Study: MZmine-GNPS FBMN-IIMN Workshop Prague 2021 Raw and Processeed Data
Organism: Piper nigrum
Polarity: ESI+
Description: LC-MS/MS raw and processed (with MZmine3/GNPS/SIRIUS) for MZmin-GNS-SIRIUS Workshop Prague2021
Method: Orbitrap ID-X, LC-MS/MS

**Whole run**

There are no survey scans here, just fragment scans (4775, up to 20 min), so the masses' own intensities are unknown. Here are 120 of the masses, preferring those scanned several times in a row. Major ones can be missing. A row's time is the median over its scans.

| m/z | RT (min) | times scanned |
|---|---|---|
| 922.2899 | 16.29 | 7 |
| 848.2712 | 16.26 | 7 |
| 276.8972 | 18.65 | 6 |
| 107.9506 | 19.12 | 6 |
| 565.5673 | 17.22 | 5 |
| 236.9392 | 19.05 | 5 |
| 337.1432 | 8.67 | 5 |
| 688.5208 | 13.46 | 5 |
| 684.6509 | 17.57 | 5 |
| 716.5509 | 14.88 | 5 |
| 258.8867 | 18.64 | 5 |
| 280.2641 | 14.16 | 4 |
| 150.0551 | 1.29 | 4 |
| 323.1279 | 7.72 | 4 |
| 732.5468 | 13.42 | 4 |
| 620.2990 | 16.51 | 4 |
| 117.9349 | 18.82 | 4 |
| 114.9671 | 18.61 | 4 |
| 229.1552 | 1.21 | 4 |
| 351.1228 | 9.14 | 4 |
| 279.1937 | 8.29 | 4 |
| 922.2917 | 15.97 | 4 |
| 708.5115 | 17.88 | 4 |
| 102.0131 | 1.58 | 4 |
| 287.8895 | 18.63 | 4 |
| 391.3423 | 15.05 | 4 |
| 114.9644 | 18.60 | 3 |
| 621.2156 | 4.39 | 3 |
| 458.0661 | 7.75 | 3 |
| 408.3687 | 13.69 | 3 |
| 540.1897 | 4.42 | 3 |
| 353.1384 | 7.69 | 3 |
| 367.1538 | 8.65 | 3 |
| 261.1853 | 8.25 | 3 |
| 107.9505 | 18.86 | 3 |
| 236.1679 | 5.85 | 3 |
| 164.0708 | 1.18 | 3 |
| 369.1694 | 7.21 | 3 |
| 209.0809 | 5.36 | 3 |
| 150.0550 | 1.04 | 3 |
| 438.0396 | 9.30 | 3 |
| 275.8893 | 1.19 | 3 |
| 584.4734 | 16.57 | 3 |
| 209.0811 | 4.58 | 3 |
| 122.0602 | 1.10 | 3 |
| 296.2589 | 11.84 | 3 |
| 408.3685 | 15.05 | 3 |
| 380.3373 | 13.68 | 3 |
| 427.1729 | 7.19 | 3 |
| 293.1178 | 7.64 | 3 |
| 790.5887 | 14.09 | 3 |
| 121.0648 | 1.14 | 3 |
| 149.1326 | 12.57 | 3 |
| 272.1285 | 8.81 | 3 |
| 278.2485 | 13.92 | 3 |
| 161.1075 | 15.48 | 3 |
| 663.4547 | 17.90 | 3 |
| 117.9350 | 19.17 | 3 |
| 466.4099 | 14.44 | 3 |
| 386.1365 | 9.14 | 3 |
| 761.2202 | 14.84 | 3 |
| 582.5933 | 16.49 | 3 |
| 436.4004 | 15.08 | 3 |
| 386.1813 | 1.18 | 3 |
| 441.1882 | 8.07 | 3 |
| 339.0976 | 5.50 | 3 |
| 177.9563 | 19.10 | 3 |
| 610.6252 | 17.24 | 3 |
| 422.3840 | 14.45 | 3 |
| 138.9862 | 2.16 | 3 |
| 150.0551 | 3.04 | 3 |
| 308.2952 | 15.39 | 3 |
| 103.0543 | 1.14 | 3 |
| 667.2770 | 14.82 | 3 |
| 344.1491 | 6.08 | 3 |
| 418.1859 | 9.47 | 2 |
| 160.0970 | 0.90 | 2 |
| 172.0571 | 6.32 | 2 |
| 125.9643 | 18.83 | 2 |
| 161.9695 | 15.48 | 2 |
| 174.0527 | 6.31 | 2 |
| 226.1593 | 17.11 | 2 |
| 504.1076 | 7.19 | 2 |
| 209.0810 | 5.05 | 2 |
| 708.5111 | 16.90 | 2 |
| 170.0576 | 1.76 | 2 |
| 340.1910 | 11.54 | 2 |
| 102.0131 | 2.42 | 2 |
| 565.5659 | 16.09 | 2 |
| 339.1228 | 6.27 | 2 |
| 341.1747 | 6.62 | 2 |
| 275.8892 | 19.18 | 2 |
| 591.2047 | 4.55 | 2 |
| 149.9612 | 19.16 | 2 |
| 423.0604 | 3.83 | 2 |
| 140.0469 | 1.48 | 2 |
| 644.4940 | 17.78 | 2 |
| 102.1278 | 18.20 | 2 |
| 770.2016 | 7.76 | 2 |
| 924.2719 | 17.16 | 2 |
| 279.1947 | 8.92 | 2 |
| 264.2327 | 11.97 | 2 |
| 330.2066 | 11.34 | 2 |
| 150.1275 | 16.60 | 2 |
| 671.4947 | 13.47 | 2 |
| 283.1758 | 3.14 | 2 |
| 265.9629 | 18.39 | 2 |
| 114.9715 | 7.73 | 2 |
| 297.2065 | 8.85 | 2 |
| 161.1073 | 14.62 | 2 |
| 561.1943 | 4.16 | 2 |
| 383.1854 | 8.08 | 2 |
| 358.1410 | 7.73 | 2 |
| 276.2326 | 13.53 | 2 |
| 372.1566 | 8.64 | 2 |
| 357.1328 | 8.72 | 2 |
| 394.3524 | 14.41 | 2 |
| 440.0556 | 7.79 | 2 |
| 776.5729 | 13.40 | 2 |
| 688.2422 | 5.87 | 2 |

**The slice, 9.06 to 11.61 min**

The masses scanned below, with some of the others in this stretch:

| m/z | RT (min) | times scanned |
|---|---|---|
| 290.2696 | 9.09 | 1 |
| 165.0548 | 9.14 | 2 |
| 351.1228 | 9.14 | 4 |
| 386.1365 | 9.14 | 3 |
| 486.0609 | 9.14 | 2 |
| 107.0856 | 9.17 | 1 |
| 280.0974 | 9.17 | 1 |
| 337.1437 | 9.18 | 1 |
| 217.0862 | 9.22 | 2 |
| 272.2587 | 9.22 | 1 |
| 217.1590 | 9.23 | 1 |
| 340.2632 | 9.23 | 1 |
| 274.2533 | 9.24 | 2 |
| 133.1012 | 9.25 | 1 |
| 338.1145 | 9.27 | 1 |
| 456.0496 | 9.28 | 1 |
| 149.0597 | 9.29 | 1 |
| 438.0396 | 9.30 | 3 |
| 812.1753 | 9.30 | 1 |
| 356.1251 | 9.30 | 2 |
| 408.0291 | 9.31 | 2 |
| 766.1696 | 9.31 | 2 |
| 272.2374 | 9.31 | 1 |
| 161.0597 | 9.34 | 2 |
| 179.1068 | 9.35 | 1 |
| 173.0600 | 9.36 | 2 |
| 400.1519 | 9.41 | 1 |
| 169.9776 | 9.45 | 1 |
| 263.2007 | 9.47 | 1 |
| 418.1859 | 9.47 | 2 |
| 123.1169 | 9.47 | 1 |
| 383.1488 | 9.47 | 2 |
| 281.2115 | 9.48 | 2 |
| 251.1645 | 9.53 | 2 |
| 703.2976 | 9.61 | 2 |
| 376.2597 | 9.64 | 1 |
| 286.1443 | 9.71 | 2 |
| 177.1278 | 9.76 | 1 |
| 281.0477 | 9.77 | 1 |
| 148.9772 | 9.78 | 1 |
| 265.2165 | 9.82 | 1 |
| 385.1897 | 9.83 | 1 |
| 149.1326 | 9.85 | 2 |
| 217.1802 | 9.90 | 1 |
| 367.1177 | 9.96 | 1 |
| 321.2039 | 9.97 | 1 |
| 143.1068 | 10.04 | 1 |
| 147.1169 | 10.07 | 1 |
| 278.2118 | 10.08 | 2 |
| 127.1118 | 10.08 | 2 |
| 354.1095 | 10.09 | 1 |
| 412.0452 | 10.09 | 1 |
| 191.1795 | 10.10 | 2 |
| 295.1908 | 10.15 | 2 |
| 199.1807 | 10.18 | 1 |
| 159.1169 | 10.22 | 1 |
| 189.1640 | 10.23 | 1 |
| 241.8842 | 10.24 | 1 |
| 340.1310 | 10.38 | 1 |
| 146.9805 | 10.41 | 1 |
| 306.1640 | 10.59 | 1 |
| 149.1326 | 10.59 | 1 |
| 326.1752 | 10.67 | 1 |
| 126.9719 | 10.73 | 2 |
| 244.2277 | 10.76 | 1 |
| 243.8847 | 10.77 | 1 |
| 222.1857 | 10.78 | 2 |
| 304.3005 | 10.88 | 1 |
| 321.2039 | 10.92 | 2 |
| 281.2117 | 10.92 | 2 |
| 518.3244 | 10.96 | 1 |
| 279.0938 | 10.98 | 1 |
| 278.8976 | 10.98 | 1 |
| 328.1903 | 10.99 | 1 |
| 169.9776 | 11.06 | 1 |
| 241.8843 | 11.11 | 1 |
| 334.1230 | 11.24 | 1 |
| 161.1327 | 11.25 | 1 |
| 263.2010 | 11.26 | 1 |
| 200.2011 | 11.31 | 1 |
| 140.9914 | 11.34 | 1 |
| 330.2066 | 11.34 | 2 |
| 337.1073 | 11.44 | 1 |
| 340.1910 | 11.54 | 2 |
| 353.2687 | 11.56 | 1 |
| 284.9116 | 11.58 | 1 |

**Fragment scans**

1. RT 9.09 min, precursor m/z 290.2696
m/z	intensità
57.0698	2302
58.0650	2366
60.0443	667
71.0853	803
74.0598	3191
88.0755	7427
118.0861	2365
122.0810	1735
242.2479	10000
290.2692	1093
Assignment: The ion is C16H36NO3+. Likely class: Organonitrogen compounds.
Fragment ions: 290.2692 C16H36NO3+ precursor; 242.2479 C15H32NO+ (loss of CH4O2); 122.0810 C4H12NO3+; 118.0861 C5H12NO2+; 88.0755 C4H10NO+; 74.0598 C3H8NO+; 71.0853 C5H11+; 60.0443 C2H6NO+; 58.0650 C3H8N+; 57.0698 C4H9+

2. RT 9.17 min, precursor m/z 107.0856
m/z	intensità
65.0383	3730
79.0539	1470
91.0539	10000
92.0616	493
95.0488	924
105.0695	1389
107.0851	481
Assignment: The ion is C8H11+.
Fragment ions: 107.0851 C8H11+ precursor; 91.0539 C7H7+ (loss of CH4); 79.0539 C6H7+ (loss of C2H4); 65.0383 C5H5+ (loss of C3H6)

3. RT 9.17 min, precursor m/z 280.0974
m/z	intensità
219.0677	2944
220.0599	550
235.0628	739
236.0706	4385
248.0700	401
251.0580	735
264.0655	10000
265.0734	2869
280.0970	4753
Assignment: Ion C17H14NO3+, likely [M+H]+ of C17H13NO3; structure open.
Fragment ions: 280.0970 C17H14NO3+ precursor; 265.0734 C16H11NO3+•; 264.0655 C16H10NO3+ (loss of CH4); 248.0700 C16H10NO2+ (loss of CH4O); 236.0706 C15H10NO2+ (loss of C2H4O); 219.0677 C15H9NO+•
Ranked candidates for C17H13NO3 [M+H]+: 0.22 Aristolactam BII, COc1cc2c3c(cc4ccccc4c3c1OC)N=C2O; 0.07 COc1cc2ccnc3c2c(c1OC)-c1cc(O)ccc1-3; 0.04 COc1cc2ccnc3c2c(c1OC)-c1c(O)cccc1-3; 0.67 other

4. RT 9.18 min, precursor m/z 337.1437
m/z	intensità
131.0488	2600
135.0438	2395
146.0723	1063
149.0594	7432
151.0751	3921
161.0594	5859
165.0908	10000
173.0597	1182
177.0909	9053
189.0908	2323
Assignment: The ion is C21H21O4+.
Fragment ions: 189.0908 C12H13O2+; 177.0909 C11H13O2+; 173.0597 C11H9O2+; 165.0908 C10H13O2+; 161.0594 C10H9O2+; 151.0751 C9H11O2+; 149.0594 C9H9O2+; 146.0723 C10H10O+•; 135.0438 C8H7O2+; 131.0488 C9H7O+

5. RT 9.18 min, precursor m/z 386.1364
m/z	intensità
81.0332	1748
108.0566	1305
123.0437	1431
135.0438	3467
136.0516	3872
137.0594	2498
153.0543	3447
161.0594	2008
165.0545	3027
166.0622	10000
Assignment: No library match. Ranked ion formulas (unconfirmed): C17H25NO7P+ 0.10. Small ions: 153.0543 C8H9O3+, 123.0437 C7H7O2+, 81.0332 C5H5O+.

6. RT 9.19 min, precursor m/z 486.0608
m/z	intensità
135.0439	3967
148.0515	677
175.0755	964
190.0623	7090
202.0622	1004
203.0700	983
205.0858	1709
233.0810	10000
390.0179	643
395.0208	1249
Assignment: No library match. Ranked ion formulas (unconfirmed): C21H16N3O9S+ 0.35.

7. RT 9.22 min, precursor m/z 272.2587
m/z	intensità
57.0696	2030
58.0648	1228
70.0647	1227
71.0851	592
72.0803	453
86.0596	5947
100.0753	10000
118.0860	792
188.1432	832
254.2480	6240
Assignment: The ion is C16H34NO2+.
Fragment ions: 254.2480 C16H32NO+ (loss of H2O); 118.0860 C5H12NO2+; 100.0753 C5H10NO+; 86.0596 C4H8NO+; 72.0803 C4H10N+; 71.0851 C5H11+; 70.0647 C4H8N+; 58.0648 C3H8N+; 57.0696 C4H9+

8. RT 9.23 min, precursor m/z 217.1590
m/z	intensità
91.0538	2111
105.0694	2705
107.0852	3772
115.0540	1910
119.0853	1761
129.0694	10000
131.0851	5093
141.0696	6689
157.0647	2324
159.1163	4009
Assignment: The ion is C15H21O+.
Fragment ions: 159.1163 C12H15+ (loss of C3H6O); 131.0851 C10H11+ (loss of C5H10O); 129.0694 C10H9+ (loss of C5H12O); 119.0853 C9H11+ (loss of C6H10O); 115.0540 C9H7+; 107.0852 C8H11+; 105.0694 C8H9+; 91.0538 C7H7+

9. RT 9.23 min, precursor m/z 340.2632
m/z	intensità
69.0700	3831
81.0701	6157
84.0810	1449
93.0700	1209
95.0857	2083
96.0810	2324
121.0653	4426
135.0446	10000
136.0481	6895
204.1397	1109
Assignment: Ion C23H34NO+, likely [M+H]+ of C23H33NO; structure open. Likely class: Prenol lipids.
Fragment ions: 121.0653 C8H9O+; 96.0810 C6H10N+; 95.0857 C7H11+; 93.0700 C7H9+; 84.0810 C5H10N+; 81.0701 C6H9+; 69.0700 C5H9+
Ranked candidates for C23H33NO [M+H]+: 0.14 CC(C)=CCCC(C)=CCCC(C)=CC=NCCc1ccc(O)cc1 (in silico); 0.86 other

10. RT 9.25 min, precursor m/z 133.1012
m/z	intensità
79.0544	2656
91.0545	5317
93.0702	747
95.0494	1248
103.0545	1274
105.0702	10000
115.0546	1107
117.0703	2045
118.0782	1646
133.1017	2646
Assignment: The ion is C10H13+. Likely class: Benzene and substituted derivatives.
Fragment ions: 133.1017 C10H13+ precursor; 118.0782 C9H10+•; 117.0703 C9H9+ (loss of CH4); 105.0702 C8H9+ (loss of C2H4); 103.0545 C8H7+ (loss of C2H6); 93.0702 C7H9+ (loss of C3H4); 91.0545 C7H7+ (loss of C3H6); 79.0544 C6H7+ (loss of C4H6)

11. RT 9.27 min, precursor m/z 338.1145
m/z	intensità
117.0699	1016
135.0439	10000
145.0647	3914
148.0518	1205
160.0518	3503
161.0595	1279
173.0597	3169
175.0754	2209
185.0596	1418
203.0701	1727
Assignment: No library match. Ranked ion formulas (unconfirmed): C16H21NO5P+ 0.48; C18H16N3O4+ 0.47. Small ions: 117.0699 C9H9+.

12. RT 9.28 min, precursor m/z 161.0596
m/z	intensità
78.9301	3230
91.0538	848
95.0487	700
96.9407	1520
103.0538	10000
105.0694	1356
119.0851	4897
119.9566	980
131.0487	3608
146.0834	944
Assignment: The ion is C10H9O2+.
Fragment ions: 131.0487 C9H7O+ (loss of CH2O); 105.0694 C8H9+ (loss of C2O2); 103.0538 C8H7+ (loss of C2H2O2); 95.0487 C6H7O+ (loss of C4H2O); 91.0538 C7H7+ (loss of C3H2O2)

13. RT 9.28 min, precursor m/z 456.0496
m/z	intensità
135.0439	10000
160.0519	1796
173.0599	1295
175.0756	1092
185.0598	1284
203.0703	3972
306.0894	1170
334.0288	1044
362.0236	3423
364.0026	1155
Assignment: Probably not a sample metabolite as such: calcium adduct ion, CaC18H21O9Cl+.

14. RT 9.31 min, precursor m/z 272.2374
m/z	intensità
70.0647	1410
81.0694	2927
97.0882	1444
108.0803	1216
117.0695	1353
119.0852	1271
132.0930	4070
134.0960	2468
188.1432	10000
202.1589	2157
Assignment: Tentative composition C19H30N+.
Fragment ions: 202.1589 C14H20N+ (loss of C5H10); 188.1432 C13H18N+ (loss of C6H12); 134.0960 C9H12N+; 132.0930 C10H12+•; 119.0852 C9H11+; 117.0695 C9H9+; 108.0803 C7H10N+; 81.0694 C6H9+; 70.0647 C4H8N+
Ranked candidates for C19H30N [M]+: 0.12 CC(C)=CCCC(C)=CC=CC(C)=CC=[N+]1CCCC1 (in silico); 0.88 other

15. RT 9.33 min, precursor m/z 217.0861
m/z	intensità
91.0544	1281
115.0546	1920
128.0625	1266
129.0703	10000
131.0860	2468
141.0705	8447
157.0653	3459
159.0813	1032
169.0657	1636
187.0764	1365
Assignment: Tentative composition C13H13O3+. The call may need more than this one scan.
Fragment ions: 157.0653 C11H9O+ (loss of C2H4O2); 131.0860 C10H11+ (loss of C3H2O3); 129.0703 C10H9+ (loss of C3H4O3); 128.0625 C10H8+•; 115.0546 C9H7+; 91.0544 C7H7+
Ranked candidates for C13H14O4 [M+H-H2O]+: 0.06 OCC1C(CO)C2c3cc4c(cc3C12)OCO4; 0.04 C=C1COCC1C(O)c1ccc2c(c1)OCO2; 0.03 C=C1COC(c2ccc3c(c2)OCO3)C1CO; 0.87 other

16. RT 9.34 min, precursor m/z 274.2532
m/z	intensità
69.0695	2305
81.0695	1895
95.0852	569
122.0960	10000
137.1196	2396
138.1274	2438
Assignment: Ion C19H32N+, likely [M+H]+ of C19H31N; structure open.
Fragment ions: 138.1274 C9H16N+; 122.0960 C8H12N+; 95.0852 C7H11+; 81.0695 C6H9+; 69.0695 C5H9+

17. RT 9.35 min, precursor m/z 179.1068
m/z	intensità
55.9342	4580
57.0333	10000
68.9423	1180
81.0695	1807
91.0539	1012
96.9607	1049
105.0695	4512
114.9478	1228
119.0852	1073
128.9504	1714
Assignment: Ion C11H15O2+, likely [M+H]+ of C11H14O2; structure open.
Fragment ions: 119.0852 C9H11+ (loss of C2H4O2); 105.0695 C8H9+ (loss of C3H6O2); 91.0539 C7H7+ (loss of C4H8O2); 81.0695 C6H9+ (loss of C5H6O2); 57.0333 C3H5O+

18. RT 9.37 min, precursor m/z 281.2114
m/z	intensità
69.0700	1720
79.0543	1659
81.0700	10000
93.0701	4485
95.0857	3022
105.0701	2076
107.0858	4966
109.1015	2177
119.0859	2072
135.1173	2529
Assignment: The ion is C17H29O3+.
Fragment ions: 135.1173 C10H15+; 119.0859 C9H11+; 109.1015 C8H13+; 107.0858 C8H11+; 105.0701 C8H9+; 95.0857 C7H11+; 93.0701 C7H9+; 81.0700 C6H9+; 79.0543 C6H7+; 69.0700 C5H9+

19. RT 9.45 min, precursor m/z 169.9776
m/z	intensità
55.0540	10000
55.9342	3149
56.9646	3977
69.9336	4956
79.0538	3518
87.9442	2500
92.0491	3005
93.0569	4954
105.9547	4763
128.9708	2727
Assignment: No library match. No confident formula.

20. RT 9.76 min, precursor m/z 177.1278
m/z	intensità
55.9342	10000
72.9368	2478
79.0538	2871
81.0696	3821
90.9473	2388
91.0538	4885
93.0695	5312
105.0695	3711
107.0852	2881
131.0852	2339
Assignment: The ion is C12H17O+.
Fragment ions: 131.0852 C10H11+ (loss of C2H6O); 107.0852 C8H11+ (loss of C4H6O); 105.0695 C8H9+ (loss of C4H8O); 93.0695 C7H9+ (loss of C5H8O); 91.0538 C7H7+ (loss of C5H10O); 81.0696 C6H9+ (loss of C6H8O); 79.0538 C6H7+ (loss of C6H10O)

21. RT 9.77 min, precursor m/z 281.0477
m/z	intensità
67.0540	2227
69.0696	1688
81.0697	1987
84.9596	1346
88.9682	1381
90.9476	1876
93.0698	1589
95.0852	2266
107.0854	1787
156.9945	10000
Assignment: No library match. Ranked ion formulas (unconfirmed): C13H13O5S+ 0.58. Top candidate: [M+H]+ of C13H12O5S. Assuming C13H13O5S+: assigned product ions: 156.9945 C6H5O3S+, 93.0698 C7H9+, 88.9682 C2HO2S+, 81.0697 C6H9+, 69.0696 C5H9+, 67.0540 C5H7+.

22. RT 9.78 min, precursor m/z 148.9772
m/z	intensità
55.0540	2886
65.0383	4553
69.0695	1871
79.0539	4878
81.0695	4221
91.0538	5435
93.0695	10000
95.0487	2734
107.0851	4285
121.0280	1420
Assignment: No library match. No confident formula.

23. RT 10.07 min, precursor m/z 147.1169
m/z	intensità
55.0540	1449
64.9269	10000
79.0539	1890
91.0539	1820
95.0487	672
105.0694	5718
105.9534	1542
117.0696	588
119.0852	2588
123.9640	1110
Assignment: The ion is C11H15+.
Fragment ions: 119.0852 C9H11+ (loss of C2H4); 117.0696 C9H9+ (loss of C2H6); 105.0694 C8H9+ (loss of C3H6); 91.0539 C7H7+ (loss of C4H8); 79.0539 C6H7+ (loss of C5H8); 55.0540 C4H7+ (loss of C7H8)

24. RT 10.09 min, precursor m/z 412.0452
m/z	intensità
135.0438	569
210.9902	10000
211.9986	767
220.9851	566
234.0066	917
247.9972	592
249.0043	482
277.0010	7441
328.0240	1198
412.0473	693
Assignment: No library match. Ranked ion formulas (unconfirmed): C15H14N3O9S+ 0.77. Top candidate: [M+H]+ of C15H13N3O9S. Assuming C15H14N3O9S+: fragment formulas: 277.0010 C9H9O8S+, 247.9972 C6H6N3O6S+, 234.0066 C7H8NO6S+, 220.9851 C5H5N2O6S+, 210.9902 C5H7O7S+, 135.0438 C8H7O2+.

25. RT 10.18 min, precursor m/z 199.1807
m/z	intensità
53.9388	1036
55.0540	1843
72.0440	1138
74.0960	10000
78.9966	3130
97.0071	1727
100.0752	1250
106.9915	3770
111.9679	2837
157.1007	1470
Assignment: Ion C11H23N2O+, likely [M+H]+ of C11H22N2O; structure open. Likely class: Organic carbonic acids and derivatives.
Fragment ions: 100.0752 C5H10NO+ (loss of C6H13N); 74.0960 C4H12N+; 72.0440 C3H6NO+; 55.0540 C4H7+
Ranked candidates for C11H22N2O [M+H]+: 0.10 3-cyclohexyl-1,1-diethylurea, CCN(CC)C(=O)NC1CCCCC1; 0.05 Cycluron, CN(C)C(=O)NC1CCCCCCC1; 0.85 other

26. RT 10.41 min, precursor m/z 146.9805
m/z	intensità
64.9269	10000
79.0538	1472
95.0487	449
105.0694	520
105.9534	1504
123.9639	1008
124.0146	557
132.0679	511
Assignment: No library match. No confident formula.

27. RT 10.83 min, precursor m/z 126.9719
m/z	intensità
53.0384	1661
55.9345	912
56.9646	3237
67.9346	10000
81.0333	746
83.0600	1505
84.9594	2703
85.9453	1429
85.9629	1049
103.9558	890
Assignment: Reads as inorganic or metal-containing ion.

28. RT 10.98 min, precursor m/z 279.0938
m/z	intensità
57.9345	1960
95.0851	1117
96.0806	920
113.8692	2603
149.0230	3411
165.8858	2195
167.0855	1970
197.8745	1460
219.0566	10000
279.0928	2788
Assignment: Tentative composition C18H16OP+. Some main peaks are unassigned, so the spectrum may be mixed.

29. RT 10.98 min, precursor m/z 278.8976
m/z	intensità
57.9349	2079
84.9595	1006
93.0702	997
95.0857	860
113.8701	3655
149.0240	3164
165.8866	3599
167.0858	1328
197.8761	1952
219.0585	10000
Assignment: Reads as inorganic or metal-containing ion.

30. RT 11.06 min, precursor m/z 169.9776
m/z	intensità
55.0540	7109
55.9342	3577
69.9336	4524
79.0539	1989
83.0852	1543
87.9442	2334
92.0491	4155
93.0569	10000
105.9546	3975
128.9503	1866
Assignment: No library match. No confident formula.

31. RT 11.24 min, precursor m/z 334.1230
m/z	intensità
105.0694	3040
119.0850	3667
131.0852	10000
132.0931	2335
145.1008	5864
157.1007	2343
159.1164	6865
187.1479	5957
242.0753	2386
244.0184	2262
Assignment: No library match. Ranked ion formulas (unconfirmed): C16H20N3O3S+ 0.21. Small ions: 159.1164 C12H15+, 157.1007 C12H13+, 145.1008 C11H13+, 131.0852 C10H11+, 119.0850 C9H11+, 105.0694 C8H9+.

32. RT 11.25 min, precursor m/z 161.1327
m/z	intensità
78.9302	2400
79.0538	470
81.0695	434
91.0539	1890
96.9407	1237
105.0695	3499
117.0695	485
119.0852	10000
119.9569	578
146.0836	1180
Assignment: Tentative composition C12H17+.
Fragment ions: 119.0852 C9H11+ (loss of C3H6); 117.0695 C9H9+ (loss of C3H8); 105.0695 C8H9+ (loss of C4H8); 91.0539 C7H7+ (loss of C5H10); 81.0695 C6H9+ (loss of C6H8); 79.0538 C6H7+ (loss of C6H10)
Ranked candidates for C12H18O [M+H-H2O]+: 0.13 1-ethenyl-2-methyl-5-prop-1-en-2-ylcyclohex-2-en-1-ol, C=CC1(O)CC(C(=C)C)CC=C1C; 0.12 CC1(C)C2CC=C(C3(O)CC3)C1C2; 0.03 3-(6,6-dimethyl-2-bicyclo[3.1.1]hept-2-enyl)prop-2-en-1-ol, CC1(C)C2CC=C(C=CCO)C1C2; 0.72 other

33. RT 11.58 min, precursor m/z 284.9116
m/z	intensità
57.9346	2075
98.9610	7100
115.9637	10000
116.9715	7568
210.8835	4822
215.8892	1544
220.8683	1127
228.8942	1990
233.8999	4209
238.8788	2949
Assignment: Reads as inorganic or metal-containing ion.

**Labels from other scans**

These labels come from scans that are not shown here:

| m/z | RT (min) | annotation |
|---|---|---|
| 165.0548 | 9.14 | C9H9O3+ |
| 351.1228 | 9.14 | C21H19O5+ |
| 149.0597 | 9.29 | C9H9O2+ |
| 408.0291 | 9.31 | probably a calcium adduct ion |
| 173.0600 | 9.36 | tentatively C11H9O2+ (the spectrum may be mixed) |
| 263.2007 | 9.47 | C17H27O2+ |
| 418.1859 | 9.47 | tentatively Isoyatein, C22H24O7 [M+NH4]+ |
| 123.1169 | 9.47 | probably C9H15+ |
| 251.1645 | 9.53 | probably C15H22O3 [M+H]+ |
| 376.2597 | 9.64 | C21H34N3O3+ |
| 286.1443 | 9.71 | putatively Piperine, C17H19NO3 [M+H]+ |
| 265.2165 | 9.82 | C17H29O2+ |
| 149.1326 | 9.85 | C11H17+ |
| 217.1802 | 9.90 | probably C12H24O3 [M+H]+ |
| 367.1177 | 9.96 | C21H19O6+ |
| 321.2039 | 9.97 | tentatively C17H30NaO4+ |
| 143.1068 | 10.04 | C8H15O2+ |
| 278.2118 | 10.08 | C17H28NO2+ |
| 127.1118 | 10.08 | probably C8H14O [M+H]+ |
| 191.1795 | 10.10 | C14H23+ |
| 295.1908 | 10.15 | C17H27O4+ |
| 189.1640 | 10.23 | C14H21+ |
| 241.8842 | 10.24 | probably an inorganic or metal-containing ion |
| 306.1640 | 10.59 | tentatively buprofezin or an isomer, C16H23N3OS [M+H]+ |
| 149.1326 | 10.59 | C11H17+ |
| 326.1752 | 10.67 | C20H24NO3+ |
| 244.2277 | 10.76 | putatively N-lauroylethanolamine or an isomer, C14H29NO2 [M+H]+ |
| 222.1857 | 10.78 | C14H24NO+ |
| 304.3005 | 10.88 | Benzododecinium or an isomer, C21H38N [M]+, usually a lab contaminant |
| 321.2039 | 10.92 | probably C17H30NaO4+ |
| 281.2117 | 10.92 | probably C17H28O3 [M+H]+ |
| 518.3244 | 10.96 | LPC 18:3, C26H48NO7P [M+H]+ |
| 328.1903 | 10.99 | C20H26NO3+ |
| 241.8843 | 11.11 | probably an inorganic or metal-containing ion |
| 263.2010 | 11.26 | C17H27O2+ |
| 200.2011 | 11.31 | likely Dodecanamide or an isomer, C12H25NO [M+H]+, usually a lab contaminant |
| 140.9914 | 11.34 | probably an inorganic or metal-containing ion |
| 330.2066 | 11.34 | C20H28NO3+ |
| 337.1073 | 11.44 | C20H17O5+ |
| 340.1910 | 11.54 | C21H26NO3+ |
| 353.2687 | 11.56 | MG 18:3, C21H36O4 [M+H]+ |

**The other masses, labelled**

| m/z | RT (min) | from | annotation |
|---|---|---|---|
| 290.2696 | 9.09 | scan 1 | C16H36NO3+ |
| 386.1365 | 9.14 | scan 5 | not assigned |
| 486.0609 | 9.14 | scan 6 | not assigned |
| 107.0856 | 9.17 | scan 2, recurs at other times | C8H11+ (perhaps background, or a peak's tail) |
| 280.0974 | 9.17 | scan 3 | probably C17H13NO3 [M+H]+ |
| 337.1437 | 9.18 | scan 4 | C21H21O4+ |
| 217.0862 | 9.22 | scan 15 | tentatively C13H13O3+ |
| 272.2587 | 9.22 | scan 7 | C16H34NO2+ |
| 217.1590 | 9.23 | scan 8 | C15H21O+ |
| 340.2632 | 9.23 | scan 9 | probably C23H33NO [M+H]+ |
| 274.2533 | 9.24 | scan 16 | probably C19H31N [M+H]+ |
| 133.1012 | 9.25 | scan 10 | C10H13+ |
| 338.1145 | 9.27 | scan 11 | not assigned |
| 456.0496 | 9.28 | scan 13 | probably a calcium adduct ion |
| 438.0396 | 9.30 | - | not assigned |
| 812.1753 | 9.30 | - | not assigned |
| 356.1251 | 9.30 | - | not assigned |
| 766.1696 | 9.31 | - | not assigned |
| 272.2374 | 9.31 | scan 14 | tentatively C19H30N+ |
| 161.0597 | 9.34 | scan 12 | C10H9O2+ |
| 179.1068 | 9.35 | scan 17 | probably C11H14O2 [M+H]+ |
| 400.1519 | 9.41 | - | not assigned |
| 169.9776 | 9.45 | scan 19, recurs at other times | not assigned (perhaps background, or a peak's tail) |
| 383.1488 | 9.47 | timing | probably [M+H-H2O]+ of the molecule that gives 418.1859 (tentatively Isoyatein) |
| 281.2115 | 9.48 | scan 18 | C17H29O3+ |
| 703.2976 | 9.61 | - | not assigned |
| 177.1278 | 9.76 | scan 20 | C12H17O+ |
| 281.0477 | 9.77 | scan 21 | not assigned |
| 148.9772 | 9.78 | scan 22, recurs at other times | not assigned (perhaps background, or a peak's tail) |
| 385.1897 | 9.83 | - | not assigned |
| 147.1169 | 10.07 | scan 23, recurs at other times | C11H15+ (perhaps background, or a peak's tail) |
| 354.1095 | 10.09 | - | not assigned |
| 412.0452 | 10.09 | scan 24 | not assigned |
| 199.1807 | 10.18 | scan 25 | probably C11H22N2O [M+H]+ |
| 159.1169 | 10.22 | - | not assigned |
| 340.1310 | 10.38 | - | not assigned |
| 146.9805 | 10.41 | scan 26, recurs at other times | not assigned (perhaps background, or a peak's tail) |
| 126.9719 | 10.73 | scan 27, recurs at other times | probably an inorganic or metal-containing ion (perhaps background, or a peak's tail) |
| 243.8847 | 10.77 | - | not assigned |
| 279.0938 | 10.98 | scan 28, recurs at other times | tentatively C18H16OP+ (the spectrum may be mixed) (perhaps background, or a peak's tail) |
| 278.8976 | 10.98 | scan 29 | probably an inorganic or metal-containing ion |
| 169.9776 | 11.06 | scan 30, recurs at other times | not assigned (perhaps background, or a peak's tail) |
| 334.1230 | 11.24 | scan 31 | not assigned |
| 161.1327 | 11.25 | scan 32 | tentatively C12H17+ |
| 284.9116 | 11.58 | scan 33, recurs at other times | probably an inorganic or metal-containing ion (perhaps background, or a peak's tail) |

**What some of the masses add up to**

- At 9.47 min, 2 masses probably come from one molecule, tentatively Isoyatein (C22H24O7): 418.1859 [M+NH4]+ and 383.1488 [M+H-H2O]+.